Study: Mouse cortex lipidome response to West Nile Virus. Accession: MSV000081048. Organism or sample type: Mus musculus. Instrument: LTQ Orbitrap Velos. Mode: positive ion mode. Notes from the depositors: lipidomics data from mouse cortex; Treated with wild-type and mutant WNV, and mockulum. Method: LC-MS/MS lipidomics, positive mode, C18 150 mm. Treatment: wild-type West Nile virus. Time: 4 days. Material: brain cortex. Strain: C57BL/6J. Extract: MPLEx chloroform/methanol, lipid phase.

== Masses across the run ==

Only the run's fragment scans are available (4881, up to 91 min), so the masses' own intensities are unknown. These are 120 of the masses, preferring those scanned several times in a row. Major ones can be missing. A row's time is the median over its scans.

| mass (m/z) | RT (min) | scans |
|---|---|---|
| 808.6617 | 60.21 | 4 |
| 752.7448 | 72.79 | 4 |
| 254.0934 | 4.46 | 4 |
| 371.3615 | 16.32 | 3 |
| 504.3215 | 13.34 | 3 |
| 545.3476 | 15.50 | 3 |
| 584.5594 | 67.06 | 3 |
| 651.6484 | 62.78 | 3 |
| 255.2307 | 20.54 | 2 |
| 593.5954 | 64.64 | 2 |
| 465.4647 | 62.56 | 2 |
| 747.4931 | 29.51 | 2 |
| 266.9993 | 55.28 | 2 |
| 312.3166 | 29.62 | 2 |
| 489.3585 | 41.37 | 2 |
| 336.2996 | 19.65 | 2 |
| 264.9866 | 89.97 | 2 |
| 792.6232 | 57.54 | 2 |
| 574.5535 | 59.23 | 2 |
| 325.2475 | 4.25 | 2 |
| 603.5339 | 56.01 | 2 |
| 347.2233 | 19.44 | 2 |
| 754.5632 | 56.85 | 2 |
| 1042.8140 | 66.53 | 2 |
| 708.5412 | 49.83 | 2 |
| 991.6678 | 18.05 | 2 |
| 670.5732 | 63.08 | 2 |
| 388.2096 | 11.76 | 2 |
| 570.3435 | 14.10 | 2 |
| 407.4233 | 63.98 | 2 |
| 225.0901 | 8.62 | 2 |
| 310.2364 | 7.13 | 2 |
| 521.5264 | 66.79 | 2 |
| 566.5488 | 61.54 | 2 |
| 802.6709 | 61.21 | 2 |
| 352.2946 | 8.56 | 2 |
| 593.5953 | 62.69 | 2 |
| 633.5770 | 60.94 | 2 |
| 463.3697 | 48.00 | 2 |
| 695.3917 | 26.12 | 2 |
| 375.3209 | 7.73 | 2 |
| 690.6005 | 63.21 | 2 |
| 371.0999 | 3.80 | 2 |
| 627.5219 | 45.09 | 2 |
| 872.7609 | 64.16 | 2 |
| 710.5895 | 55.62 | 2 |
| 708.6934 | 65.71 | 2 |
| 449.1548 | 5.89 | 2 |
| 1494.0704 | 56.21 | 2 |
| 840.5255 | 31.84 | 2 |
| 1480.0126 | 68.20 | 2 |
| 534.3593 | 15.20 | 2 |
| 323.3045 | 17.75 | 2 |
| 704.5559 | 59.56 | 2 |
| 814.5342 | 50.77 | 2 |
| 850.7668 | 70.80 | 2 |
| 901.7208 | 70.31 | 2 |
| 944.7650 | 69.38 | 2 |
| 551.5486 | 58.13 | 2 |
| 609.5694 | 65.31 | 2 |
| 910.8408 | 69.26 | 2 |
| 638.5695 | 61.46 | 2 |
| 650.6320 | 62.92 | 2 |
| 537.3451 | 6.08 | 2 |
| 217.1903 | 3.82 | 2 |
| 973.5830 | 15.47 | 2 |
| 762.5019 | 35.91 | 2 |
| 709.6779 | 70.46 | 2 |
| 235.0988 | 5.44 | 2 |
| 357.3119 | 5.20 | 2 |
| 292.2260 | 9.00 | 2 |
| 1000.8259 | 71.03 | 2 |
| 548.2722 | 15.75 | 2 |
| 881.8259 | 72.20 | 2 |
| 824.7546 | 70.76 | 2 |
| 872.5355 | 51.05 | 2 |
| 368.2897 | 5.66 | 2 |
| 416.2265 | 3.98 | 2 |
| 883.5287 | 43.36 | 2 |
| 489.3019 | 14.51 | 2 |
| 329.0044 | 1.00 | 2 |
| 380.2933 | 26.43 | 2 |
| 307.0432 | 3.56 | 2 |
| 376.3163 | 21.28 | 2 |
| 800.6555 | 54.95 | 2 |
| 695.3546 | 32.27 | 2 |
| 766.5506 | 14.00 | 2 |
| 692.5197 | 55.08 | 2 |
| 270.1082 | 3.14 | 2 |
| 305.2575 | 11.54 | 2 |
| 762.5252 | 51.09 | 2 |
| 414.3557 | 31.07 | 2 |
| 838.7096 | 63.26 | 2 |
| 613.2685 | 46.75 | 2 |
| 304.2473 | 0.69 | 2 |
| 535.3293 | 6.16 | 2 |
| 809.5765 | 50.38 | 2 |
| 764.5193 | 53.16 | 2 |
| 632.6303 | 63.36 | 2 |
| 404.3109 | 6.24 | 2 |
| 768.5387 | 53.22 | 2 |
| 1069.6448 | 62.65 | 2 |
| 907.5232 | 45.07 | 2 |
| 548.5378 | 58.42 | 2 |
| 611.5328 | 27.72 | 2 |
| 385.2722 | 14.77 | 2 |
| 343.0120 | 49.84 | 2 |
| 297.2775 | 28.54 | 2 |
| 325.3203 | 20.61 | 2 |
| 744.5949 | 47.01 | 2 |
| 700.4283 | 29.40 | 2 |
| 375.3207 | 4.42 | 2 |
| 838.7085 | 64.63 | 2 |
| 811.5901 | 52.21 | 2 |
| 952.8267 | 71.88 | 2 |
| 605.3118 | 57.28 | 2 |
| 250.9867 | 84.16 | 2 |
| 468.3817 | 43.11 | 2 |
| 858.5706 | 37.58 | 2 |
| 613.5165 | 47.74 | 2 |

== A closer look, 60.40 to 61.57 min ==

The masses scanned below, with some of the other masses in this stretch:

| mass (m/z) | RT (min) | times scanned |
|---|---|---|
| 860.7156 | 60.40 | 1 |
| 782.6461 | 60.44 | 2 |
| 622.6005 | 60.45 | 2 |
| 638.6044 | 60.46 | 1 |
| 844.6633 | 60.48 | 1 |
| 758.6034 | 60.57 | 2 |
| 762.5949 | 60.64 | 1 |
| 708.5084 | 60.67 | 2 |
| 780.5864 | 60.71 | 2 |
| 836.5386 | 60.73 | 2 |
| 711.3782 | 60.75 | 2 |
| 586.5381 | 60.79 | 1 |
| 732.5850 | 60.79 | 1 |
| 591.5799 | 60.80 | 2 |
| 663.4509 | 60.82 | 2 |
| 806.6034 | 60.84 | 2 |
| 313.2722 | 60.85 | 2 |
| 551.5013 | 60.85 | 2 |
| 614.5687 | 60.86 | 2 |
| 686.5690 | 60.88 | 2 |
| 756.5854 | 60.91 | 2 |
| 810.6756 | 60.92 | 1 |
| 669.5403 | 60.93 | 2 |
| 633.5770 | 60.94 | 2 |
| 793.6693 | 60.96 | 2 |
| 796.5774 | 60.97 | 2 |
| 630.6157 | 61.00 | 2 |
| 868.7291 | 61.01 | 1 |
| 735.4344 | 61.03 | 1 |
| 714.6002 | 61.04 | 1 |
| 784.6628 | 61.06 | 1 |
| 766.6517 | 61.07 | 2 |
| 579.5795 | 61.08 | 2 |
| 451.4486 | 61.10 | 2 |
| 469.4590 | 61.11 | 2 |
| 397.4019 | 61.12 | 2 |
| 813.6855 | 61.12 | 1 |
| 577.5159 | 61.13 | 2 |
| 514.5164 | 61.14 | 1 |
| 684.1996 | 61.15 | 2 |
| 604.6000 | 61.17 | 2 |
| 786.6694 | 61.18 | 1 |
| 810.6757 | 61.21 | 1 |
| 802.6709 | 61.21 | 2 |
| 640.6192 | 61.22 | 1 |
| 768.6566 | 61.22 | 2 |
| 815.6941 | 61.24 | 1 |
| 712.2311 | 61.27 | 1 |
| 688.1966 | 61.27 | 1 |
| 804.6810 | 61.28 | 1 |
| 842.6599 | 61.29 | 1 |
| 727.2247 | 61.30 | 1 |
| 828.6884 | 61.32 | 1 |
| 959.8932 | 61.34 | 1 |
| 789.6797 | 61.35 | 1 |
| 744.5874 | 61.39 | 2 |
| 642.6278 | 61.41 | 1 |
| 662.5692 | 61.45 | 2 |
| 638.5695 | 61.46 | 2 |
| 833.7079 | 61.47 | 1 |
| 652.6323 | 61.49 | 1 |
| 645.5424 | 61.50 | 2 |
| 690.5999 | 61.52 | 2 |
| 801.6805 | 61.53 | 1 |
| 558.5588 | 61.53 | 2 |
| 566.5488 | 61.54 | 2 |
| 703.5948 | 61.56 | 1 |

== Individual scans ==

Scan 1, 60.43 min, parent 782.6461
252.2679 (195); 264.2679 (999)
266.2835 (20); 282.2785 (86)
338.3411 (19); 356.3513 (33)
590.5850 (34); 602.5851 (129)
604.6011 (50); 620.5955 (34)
Level 3: HexCer 18:1;O2/22:1 | C46H87NO8 | [M+H]+.
Fragment ions:
  252.2679 C17H34N+
  264.2679 C18H34N+
  282.2785 C18H36NO+
  602.5851 C40H76NO2+
  604.6011 C40H78NO2+

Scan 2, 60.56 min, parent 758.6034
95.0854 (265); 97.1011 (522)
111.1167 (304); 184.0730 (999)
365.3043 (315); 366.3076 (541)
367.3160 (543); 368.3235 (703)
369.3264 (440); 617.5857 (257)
The ion is best explained as C43H85NO7P+.
Fragment ions:
  95.0854 C7H11+
  97.1011 C7H13+
  111.1167 C8H15+
  184.0730 C5H15NO4P+
  365.3043 C23H41O3+
  617.5857 C41H77O3+

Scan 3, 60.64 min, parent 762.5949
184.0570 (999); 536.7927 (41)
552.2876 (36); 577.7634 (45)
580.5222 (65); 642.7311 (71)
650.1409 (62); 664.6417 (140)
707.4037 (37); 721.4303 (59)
Best ion formula, uncertain: C42H85NO8P+. This scan alone may not settle the call.

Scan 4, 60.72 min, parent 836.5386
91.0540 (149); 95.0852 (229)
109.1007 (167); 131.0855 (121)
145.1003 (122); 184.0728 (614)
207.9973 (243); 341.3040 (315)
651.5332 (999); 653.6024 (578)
Ion C46H79NO10P+, likely [M+H]+ of C46H78NO10P; structure open. Class: Glycerophospholipids.
Fragment ions:
  91.0540 C7H7+
  95.0852 C7H11+
  109.1007 C8H13+
  131.0855 C10H11+
  145.1003 C11H13+
  184.0728 C5H15NO4P+
  341.3040 C21H41O3+

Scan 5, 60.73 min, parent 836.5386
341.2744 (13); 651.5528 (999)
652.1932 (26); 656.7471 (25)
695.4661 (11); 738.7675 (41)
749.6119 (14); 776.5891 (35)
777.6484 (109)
Best ion formula, uncertain: C46H79NO10P+.
Fragment ions:
  651.5528 C40H75O6+

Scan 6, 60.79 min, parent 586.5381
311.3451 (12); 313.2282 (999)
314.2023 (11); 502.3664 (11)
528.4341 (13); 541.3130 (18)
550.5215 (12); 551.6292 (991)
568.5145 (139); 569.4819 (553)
Composition C35H72NO5+; not identified further. This scan alone may not settle the call. Some main peaks are unassigned, so the spectrum may be mixed.

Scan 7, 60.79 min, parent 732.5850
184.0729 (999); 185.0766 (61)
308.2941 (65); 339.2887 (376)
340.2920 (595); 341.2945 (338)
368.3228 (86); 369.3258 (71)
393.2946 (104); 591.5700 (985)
Best ion formula, uncertain: C41H83NO7P+. Class: Glycerophospholipids.
Fragment ions:
  184.0729 C5H15NO4P+
  308.2941 C20H38NO+
  339.2887 C21H39O3+
  591.5700 C39H75O3+

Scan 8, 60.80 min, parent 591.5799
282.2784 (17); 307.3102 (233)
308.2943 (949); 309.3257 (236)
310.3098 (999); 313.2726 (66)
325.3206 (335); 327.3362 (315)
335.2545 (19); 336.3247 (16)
Composition C38H75N2O2+; not identified further. Class: Fatty Acyls.
Fragment ions:
  307.3102 C20H39N2+
  308.2943 C20H38NO+
  309.3257 C20H41N2+
  310.3098 C20H40NO+
  325.3206 C20H41N2O+
  327.3362 C20H43N2O+

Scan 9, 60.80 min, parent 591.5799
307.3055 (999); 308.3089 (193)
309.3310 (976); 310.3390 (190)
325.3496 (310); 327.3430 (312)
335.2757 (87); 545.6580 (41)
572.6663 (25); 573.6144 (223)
Best ion formula, uncertain: C38H75N2O2+. This scan alone may not settle the call. Some main peaks are unassigned, so the spectrum may be mixed.

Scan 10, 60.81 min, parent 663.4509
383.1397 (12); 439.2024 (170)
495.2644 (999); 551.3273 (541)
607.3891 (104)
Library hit: Tris(2,4-di-tert-butylphenyl)phosphate; C42H63O4P; [M+H]+; c1cc(OP(=O)(Oc2ccc(C(C)(C)C)cc2C(C)(C)C)Oc2ccc(C(C)(C)C)cc2C(C)(C)C)c(C(C)(C)C)cc1C(C)(C)C. Isomers are not excluded. Compound class: Organic acids and derivatives > Organic phosphoric acids and derivatives.
Fragment ions:
  383.1397 C22H24O4P+
  439.2024 C26H32O4P+
  495.2644 C30H40O4P+
  551.3273 C34H48O4P+
  607.3891 C38H56O4P+

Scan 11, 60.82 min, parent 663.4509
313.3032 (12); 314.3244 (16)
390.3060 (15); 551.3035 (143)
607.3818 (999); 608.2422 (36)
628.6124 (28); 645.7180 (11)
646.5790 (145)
Best ion formula, uncertain: C42H64O4P+. This scan alone may not settle the call. Some main peaks are unassigned, so the spectrum may be mixed.

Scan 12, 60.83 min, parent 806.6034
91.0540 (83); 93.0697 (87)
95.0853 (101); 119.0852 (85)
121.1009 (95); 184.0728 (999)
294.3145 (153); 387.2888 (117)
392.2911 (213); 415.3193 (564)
Best ion formula, uncertain: C47H85NO7P+.
Fragment ions:
  91.0540 C7H7+
  93.0697 C7H9+
  95.0853 C7H11+
  119.0852 C9H11+
  121.1009 C9H13+
  184.0728 C5H15NO4P+
  294.3145 C20H40N+
  387.2888 C25H39O3+
  392.2911 C20H43NO4P+
  415.3193 C27H43O3+

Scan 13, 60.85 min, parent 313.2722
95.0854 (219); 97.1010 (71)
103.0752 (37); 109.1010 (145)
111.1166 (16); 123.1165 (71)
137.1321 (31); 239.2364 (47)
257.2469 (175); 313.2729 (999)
Composition C19H37O3+; not identified further. Class: Glycerolipids.
Fragment ions:
  95.0854 C7H11+
  97.1010 C7H13+
  103.0752 C5H11O2+
  109.1010 C8H13+
  111.1166 C8H15+
  123.1165 C9H15+
  137.1321 C10H17+
  239.2364 C16H31O+
  257.2469 C16H33O2+
  313.2729 precursor

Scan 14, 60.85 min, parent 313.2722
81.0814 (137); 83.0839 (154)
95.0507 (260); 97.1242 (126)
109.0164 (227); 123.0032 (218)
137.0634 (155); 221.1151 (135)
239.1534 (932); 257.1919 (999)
Composition C19H37O3+; not identified further. This scan alone may not settle the call. Some main peaks are unassigned, so the spectrum may be mixed.

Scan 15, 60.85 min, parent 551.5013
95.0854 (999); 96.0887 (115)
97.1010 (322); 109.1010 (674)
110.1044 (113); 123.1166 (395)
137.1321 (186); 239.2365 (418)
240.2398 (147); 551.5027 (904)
Composition C35H67O4+; not identified further. Class: Glycerolipids.
Fragment ions:
  95.0854 C7H11+
  97.1010 C7H13+
  109.1010 C8H13+
  123.1166 C9H15+
  137.1321 C10H17+
  239.2365 C16H31O+
  551.5027 precursor

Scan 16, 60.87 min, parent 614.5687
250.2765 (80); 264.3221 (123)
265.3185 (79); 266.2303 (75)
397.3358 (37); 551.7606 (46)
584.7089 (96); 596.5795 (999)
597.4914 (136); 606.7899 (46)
Best ion formula, uncertain: C37H76NO5+. This scan alone may not settle the call.

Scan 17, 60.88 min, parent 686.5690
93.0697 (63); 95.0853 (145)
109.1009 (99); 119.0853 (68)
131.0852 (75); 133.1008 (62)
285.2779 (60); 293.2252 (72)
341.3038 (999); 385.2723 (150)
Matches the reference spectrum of DG 18:0_22:6: C43H72O5, ion [M+NH4]+. Chain lengths come from the fragments; sn-positions and double-bond positions are open.
Fragment ions:
  93.0697 C7H9+
  95.0853 C7H11+
  109.1009 C8H13+
  119.0853 C9H11+
  131.0852 C10H11+
  133.1008 C10H13+
  285.2779 C18H37O2+
  293.2252 C22H29+
  341.3038 C21H41O3+
  385.2723 C25H37O3+

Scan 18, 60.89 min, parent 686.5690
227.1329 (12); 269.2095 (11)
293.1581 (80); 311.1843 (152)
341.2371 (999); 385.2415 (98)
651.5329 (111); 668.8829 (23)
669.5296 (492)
Composition C43H76NO5+; not identified further. This scan alone may not settle the call.

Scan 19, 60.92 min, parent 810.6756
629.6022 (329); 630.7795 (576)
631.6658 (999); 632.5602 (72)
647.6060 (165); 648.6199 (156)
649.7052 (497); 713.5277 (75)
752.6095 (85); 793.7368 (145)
Best ion formula, uncertain: C48H92NO8+. This scan alone may not settle the call.

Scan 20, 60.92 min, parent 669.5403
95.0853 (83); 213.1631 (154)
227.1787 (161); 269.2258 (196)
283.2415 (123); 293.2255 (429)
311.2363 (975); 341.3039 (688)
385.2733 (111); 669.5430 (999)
Appears at about the same time as scan 17, and together they fit one molecule, C43H72O5, as [M+NH4]+ there and [M+H]+ here. C43H72O5, seen as [M+H]+: DG 18:0_22:6. Double-bond positions are not determined.
Fragment ions:
  95.0853 C7H11+
  213.1631 C16H21+
  227.1787 C17H23+
  269.2258 C20H29+
  283.2415 C21H31+
  293.2255 C22H29+
  311.2363 C22H31O+
  341.3039 C21H41O3+
  385.2733 C25H37O3+
  669.5430 precursor

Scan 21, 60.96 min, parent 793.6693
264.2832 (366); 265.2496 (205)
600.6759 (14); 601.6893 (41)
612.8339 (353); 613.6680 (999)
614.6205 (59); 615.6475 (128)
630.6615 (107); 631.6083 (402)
Best ion formula, uncertain: C48H90NO7+. The selected precursor is its M+1 isotope peak.

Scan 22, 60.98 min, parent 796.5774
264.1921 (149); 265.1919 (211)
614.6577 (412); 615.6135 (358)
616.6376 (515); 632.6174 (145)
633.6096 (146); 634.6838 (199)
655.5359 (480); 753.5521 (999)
Best ion formula, uncertain: C43H84NNaO8P+. This scan alone may not settle the call.

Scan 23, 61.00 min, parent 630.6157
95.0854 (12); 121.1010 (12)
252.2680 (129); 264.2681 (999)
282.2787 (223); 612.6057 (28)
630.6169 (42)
[M+H-H2O]+ of Cer 18:1;O2/24:1, C42H81NO3 (rule-based lipid annotation). Double-bond positions are not determined.
Fragment ions:
  252.2680 C17H34N+
  264.2681 C18H34N+
  282.2787 C18H36NO+
  630.6169 precursor

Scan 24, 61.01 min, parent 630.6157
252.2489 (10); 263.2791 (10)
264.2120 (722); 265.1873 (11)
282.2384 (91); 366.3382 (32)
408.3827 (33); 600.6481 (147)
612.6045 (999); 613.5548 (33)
Tentatively the lipid Cer 42:2;O2 (C42H81NO3, [M+H-H2O]+). This scan alone may not settle the call.
Fragment ions:
  612.6045 C42H78NO+

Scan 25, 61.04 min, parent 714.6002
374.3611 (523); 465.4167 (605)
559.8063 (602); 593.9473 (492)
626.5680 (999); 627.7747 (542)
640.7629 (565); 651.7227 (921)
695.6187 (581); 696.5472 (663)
Best ion formula, uncertain: C45H80NO5+.

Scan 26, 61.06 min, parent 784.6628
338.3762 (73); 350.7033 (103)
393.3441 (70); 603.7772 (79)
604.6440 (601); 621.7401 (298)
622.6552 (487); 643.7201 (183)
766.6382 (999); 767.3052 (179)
Best ion formula, uncertain: C46H90NO8+. This scan alone may not settle the call.

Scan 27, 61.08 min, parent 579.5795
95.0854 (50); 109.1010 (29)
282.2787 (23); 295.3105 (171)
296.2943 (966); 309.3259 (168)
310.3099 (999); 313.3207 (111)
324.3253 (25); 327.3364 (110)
Likely N-[2-(heptadecanoylamino)ethyl]octadecanamide, CCCCCCCCCCCCCCCCCC(=O)NCCNC(=O)CCCCCCCCCCCCCCCC or a close isomer (C37H74N2O2, [M+H]+). Class: Fatty Acyls.
Fragment ions:
  95.0854 C7H11+
  295.3105 C19H39N2+
  296.2943 C19H38NO+
  309.3259 C20H41N2+
  310.3099 C20H40NO+
  313.3207 C19H41N2O+
  327.3364 C20H43N2O+

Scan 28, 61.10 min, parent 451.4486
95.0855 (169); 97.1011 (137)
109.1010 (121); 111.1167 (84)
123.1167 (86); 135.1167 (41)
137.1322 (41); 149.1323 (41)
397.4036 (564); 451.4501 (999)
Best ion formula, uncertain: C30H59O2+. This ion alone may not settle the call.
Fragment ions:
  95.0855 C7H11+
  97.1011 C7H13+
  109.1010 C8H13+
  111.1167 C8H15+
  123.1167 C9H15+
  135.1167 C10H15+
  137.1322 C10H17+
  149.1323 C11H17+
  397.4036 C26H53O2+
  451.4501 precursor

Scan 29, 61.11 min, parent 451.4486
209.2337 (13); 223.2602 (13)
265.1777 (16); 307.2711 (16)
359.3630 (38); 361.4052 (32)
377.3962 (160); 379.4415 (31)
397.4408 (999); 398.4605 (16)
Best ion formula, uncertain: C30H59O2+. This ion alone may not settle the call.
Fragment ions:
  397.4408 C27H57O+

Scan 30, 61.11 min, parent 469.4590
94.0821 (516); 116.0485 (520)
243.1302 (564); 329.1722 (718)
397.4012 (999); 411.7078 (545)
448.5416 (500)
Best ion formula, uncertain: C30H61O3+.

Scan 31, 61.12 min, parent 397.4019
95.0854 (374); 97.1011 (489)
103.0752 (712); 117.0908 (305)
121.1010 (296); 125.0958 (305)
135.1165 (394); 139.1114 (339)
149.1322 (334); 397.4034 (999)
Best ion formula, uncertain: C26H53O2+.
Fragment ions:
  95.0854 C7H11+
  97.1011 C7H13+
  103.0752 C5H11O2+
  117.0908 C6H13O2+
  121.1010 C9H13+
  125.0958 C8H13O+
  135.1165 C10H15+
  139.1114 C9H15O+
  149.1322 C11H17+
  397.4034 precursor

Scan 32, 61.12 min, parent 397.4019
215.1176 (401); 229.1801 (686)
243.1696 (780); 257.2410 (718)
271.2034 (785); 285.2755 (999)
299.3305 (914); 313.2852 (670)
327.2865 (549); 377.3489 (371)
Best ion formula, uncertain: C26H53O2+. Some main peaks are unassigned, so the spectrum may be mixed.

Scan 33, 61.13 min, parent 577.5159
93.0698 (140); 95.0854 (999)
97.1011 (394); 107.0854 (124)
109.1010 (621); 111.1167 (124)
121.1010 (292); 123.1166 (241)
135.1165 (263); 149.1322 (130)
Composition C37H69O4+; not identified further. Class: Glycerolipids.
Fragment ions:
  93.0698 C7H9+
  95.0854 C7H11+
  97.1011 C7H13+
  107.0854 C8H11+
  109.1010 C8H13+
  111.1167 C8H15+
  121.1010 C9H13+
  123.1166 C9H15+
  135.1165 C10H15+
  149.1322 C11H17+

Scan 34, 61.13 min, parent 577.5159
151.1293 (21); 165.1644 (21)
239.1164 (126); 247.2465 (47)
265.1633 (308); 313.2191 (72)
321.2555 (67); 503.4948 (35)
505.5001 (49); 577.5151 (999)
Composition C37H69O4+; not identified further. This scan alone may not settle the call.

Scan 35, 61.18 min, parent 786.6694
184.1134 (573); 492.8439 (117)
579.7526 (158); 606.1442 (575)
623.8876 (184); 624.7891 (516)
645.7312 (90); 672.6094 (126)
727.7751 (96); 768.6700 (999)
Best ion formula, uncertain: C46H90NO8+. The selected precursor is its M+2 isotope peak.

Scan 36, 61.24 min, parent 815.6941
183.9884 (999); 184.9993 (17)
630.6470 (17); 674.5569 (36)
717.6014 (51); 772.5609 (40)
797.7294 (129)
Probably SM 42:1;O2, C47H95N2O6P, as [M+H]+. This scan alone may not settle the call.

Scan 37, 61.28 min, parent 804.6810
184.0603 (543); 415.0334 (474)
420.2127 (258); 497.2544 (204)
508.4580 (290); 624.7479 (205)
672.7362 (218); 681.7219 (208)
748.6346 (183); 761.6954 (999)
Best ion formula, uncertain: C46H95NO7P+. This scan alone may not settle the call.

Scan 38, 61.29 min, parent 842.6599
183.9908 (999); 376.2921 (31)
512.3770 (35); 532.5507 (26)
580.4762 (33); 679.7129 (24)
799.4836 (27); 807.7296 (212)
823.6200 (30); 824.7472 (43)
Best ion formula, uncertain: C48H93NO8P+.
Fragment ions:
  183.9908 C7H5O4P+•

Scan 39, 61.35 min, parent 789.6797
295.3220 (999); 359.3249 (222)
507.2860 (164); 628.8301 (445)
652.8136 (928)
Best ion formula, uncertain: C45H94N2O6P+. This scan alone may not settle the call.

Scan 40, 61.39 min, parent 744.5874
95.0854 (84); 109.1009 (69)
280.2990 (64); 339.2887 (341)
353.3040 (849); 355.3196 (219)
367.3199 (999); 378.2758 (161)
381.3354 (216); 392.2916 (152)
Ion C42H83NO7P+, likely [M+H]+ of C42H82NO7P; structure open.
Fragment ions:
  95.0854 C7H11+
  109.1009 C8H13+
  280.2990 C19H38N+
  339.2887 C21H39O3+
  353.3040 C22H41O3+
  355.3196 C22H43O3+
  367.3199 C23H43O3+
  378.2758 C19H41NO4P+
  381.3354 C24H45O3+
  392.2916 C20H43NO4P+

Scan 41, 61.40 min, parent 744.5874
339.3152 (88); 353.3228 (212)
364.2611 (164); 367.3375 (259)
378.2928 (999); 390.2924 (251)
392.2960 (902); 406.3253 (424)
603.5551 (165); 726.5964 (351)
Probably PE 37:0, C42H84NO8P, as [M+H-H2O]+.

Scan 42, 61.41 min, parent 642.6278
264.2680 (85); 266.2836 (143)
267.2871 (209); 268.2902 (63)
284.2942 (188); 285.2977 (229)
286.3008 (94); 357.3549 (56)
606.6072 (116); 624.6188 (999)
Neutral losses: H2O to 624.6188, 2 H2O to 606.6072. Formula candidates: C40H85NO2P+, score 0.09.

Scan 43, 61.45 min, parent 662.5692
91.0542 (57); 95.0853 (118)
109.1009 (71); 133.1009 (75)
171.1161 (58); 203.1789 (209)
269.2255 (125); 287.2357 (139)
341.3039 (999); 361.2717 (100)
[M+NH4]+ of DG 18:0_20:4, C41H72O5; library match, given at the level the spectrum supports. Class: diacylglycerol.
Fragment ions:
  91.0542 C7H7+
  95.0853 C7H11+
  109.1009 C8H13+
  133.1009 C10H13+
  171.1161 C13H15+
  203.1789 C15H23+
  269.2255 C20H29+
  287.2357 C20H31O+
  341.3039 C21H41O3+
  361.2717 C23H37O3+

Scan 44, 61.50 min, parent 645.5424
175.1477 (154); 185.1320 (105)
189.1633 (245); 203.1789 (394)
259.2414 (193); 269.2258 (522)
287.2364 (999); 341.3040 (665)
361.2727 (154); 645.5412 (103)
Appears at about the same time as scan 43, and the two masses fit one molecule, C41H72O5, as [M+NH4]+ there and [M+H]+ here. That would make the ion C41H73O5+.
Fragment ions:
  175.1477 C13H19+
  185.1320 C14H17+
  189.1633 C14H21+
  203.1789 C15H23+
  259.2414 C19H31+
  269.2258 C20H29+
  287.2364 C20H31O+
  341.3040 C21H41O3+
  361.2727 C23H37O3+
  645.5412 precursor

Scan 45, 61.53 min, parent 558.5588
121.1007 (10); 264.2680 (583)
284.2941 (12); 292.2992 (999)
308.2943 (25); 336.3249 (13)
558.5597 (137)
Composition C38H72NO+; not identified further.
Fragment ions:
  264.2680 C18H34N+
  292.2992 C20H38N+
  558.5597 precursor

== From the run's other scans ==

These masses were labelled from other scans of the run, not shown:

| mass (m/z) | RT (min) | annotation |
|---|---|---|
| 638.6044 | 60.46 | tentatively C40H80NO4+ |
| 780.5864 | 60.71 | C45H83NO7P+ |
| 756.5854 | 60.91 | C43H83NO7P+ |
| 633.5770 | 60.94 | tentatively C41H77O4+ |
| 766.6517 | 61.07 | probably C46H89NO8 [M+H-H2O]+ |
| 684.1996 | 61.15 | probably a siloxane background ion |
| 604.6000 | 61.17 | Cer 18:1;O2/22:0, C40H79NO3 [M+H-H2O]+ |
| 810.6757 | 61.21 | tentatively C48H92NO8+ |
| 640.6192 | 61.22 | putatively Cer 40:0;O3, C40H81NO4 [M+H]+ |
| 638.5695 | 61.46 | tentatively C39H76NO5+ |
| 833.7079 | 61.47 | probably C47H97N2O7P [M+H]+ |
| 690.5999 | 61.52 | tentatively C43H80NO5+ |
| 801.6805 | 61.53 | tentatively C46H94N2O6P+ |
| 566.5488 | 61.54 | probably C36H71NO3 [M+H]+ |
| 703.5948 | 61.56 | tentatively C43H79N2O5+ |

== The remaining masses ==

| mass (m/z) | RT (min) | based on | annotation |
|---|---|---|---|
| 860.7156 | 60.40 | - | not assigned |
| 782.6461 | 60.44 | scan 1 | HexCer 18:1;O2/22:1, C46H87NO8 [M+H]+ |
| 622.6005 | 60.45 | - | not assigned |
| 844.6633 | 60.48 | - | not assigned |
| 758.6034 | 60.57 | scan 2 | C43H85NO7P+ |
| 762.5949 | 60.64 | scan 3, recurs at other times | tentatively C42H85NO8P+ (perhaps background, or a peak's tail) |
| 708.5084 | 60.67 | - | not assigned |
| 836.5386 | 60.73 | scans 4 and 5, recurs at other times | probably C46H78NO10P [M+H]+ (perhaps background, or a peak's tail) |
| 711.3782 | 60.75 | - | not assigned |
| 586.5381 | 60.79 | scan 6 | probably C35H72NO5+ (the spectrum may be mixed) |
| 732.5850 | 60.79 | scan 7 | tentatively C41H83NO7P+ |
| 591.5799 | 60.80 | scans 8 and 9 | C38H75N2O2+ |
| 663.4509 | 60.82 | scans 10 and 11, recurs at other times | putatively Tris(2,4-di-tert-butylphenyl)phosphate, C42H63O4P [M+H]+, usually a lab contaminant (perhaps background, or a peak's tail) |
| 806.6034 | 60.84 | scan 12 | tentatively C47H85NO7P+ |
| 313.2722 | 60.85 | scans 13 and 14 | C19H37O3+ |
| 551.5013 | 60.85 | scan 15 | C35H67O4+ |
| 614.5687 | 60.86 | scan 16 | tentatively C37H76NO5+ |
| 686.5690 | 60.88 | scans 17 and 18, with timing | probably [M+NH4]+ of the molecule that gives 669.5403 (putatively DG 18:0_22:6) |
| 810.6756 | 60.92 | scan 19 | tentatively C48H92NO8+ |
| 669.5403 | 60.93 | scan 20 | putatively DG 18:0_22:6, C43H72O5 [M+H]+ |
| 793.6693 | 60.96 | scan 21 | perhaps an isotope peak of C48H90NO7+ |
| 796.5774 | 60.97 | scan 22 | tentatively C43H84NNaO8P+ |
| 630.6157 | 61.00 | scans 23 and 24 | Cer 18:1;O2/24:1, C42H81NO3 [M+H-H2O]+ |
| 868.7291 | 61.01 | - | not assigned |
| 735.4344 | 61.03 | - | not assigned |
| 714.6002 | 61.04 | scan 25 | tentatively C45H80NO5+ |
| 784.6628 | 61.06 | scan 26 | tentatively C46H90NO8+ |
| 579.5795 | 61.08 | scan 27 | likely N-[2-(heptadecanoylamino)ethyl]octadecanamide or an isomer, C37H74N2O2 [M+H]+, usually a lab contaminant |
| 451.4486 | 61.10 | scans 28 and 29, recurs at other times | tentatively C30H59O2+ (perhaps background, or a peak's tail) |
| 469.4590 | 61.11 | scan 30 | tentatively C30H61O3+ |
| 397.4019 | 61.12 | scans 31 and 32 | tentatively C26H53O2+ |
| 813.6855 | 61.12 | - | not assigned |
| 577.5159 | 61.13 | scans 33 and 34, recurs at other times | C37H69O4+ (perhaps background, or a peak's tail) |
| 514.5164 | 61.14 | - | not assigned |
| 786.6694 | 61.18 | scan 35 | perhaps an isotope peak of C46H90NO8+ |
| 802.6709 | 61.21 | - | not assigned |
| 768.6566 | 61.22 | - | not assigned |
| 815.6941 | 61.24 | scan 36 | likely SM 42:1;O2, C47H95N2O6P [M+H]+ |
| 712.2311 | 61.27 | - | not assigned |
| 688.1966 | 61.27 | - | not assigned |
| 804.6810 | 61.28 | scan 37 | tentatively C46H95NO7P+ |
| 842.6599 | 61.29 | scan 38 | tentatively C48H93NO8P+ |
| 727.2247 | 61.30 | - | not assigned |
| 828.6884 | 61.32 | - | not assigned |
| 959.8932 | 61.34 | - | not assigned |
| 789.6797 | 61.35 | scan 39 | tentatively C45H94N2O6P+ |
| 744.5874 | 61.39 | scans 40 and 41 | likely PE 37:0, C42H84NO8P [M+H-H2O]+ |
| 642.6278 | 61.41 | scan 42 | not assigned |
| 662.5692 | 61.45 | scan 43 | putatively DG 18:0_20:4, C41H72O5 [M+NH4]+ |
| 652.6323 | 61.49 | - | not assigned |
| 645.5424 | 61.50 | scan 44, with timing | probably [M+H]+ of the molecule that gives 662.5692 (putatively DG 18:0_20:4) |
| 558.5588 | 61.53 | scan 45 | C38H72NO+ |

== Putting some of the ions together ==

- At 60.93 min, 2 masses probably come from one molecule, putatively DG 18:0_22:6 (C43H72O5): 669.5403 [M+H]+ and 686.5690 [M+NH4]+.
- At 61.45 min, 2 masses probably come from one molecule, putatively DG 18:0_20:4 (C41H72O5): 662.5692 [M+NH4]+ and 645.5424 [M+H]+.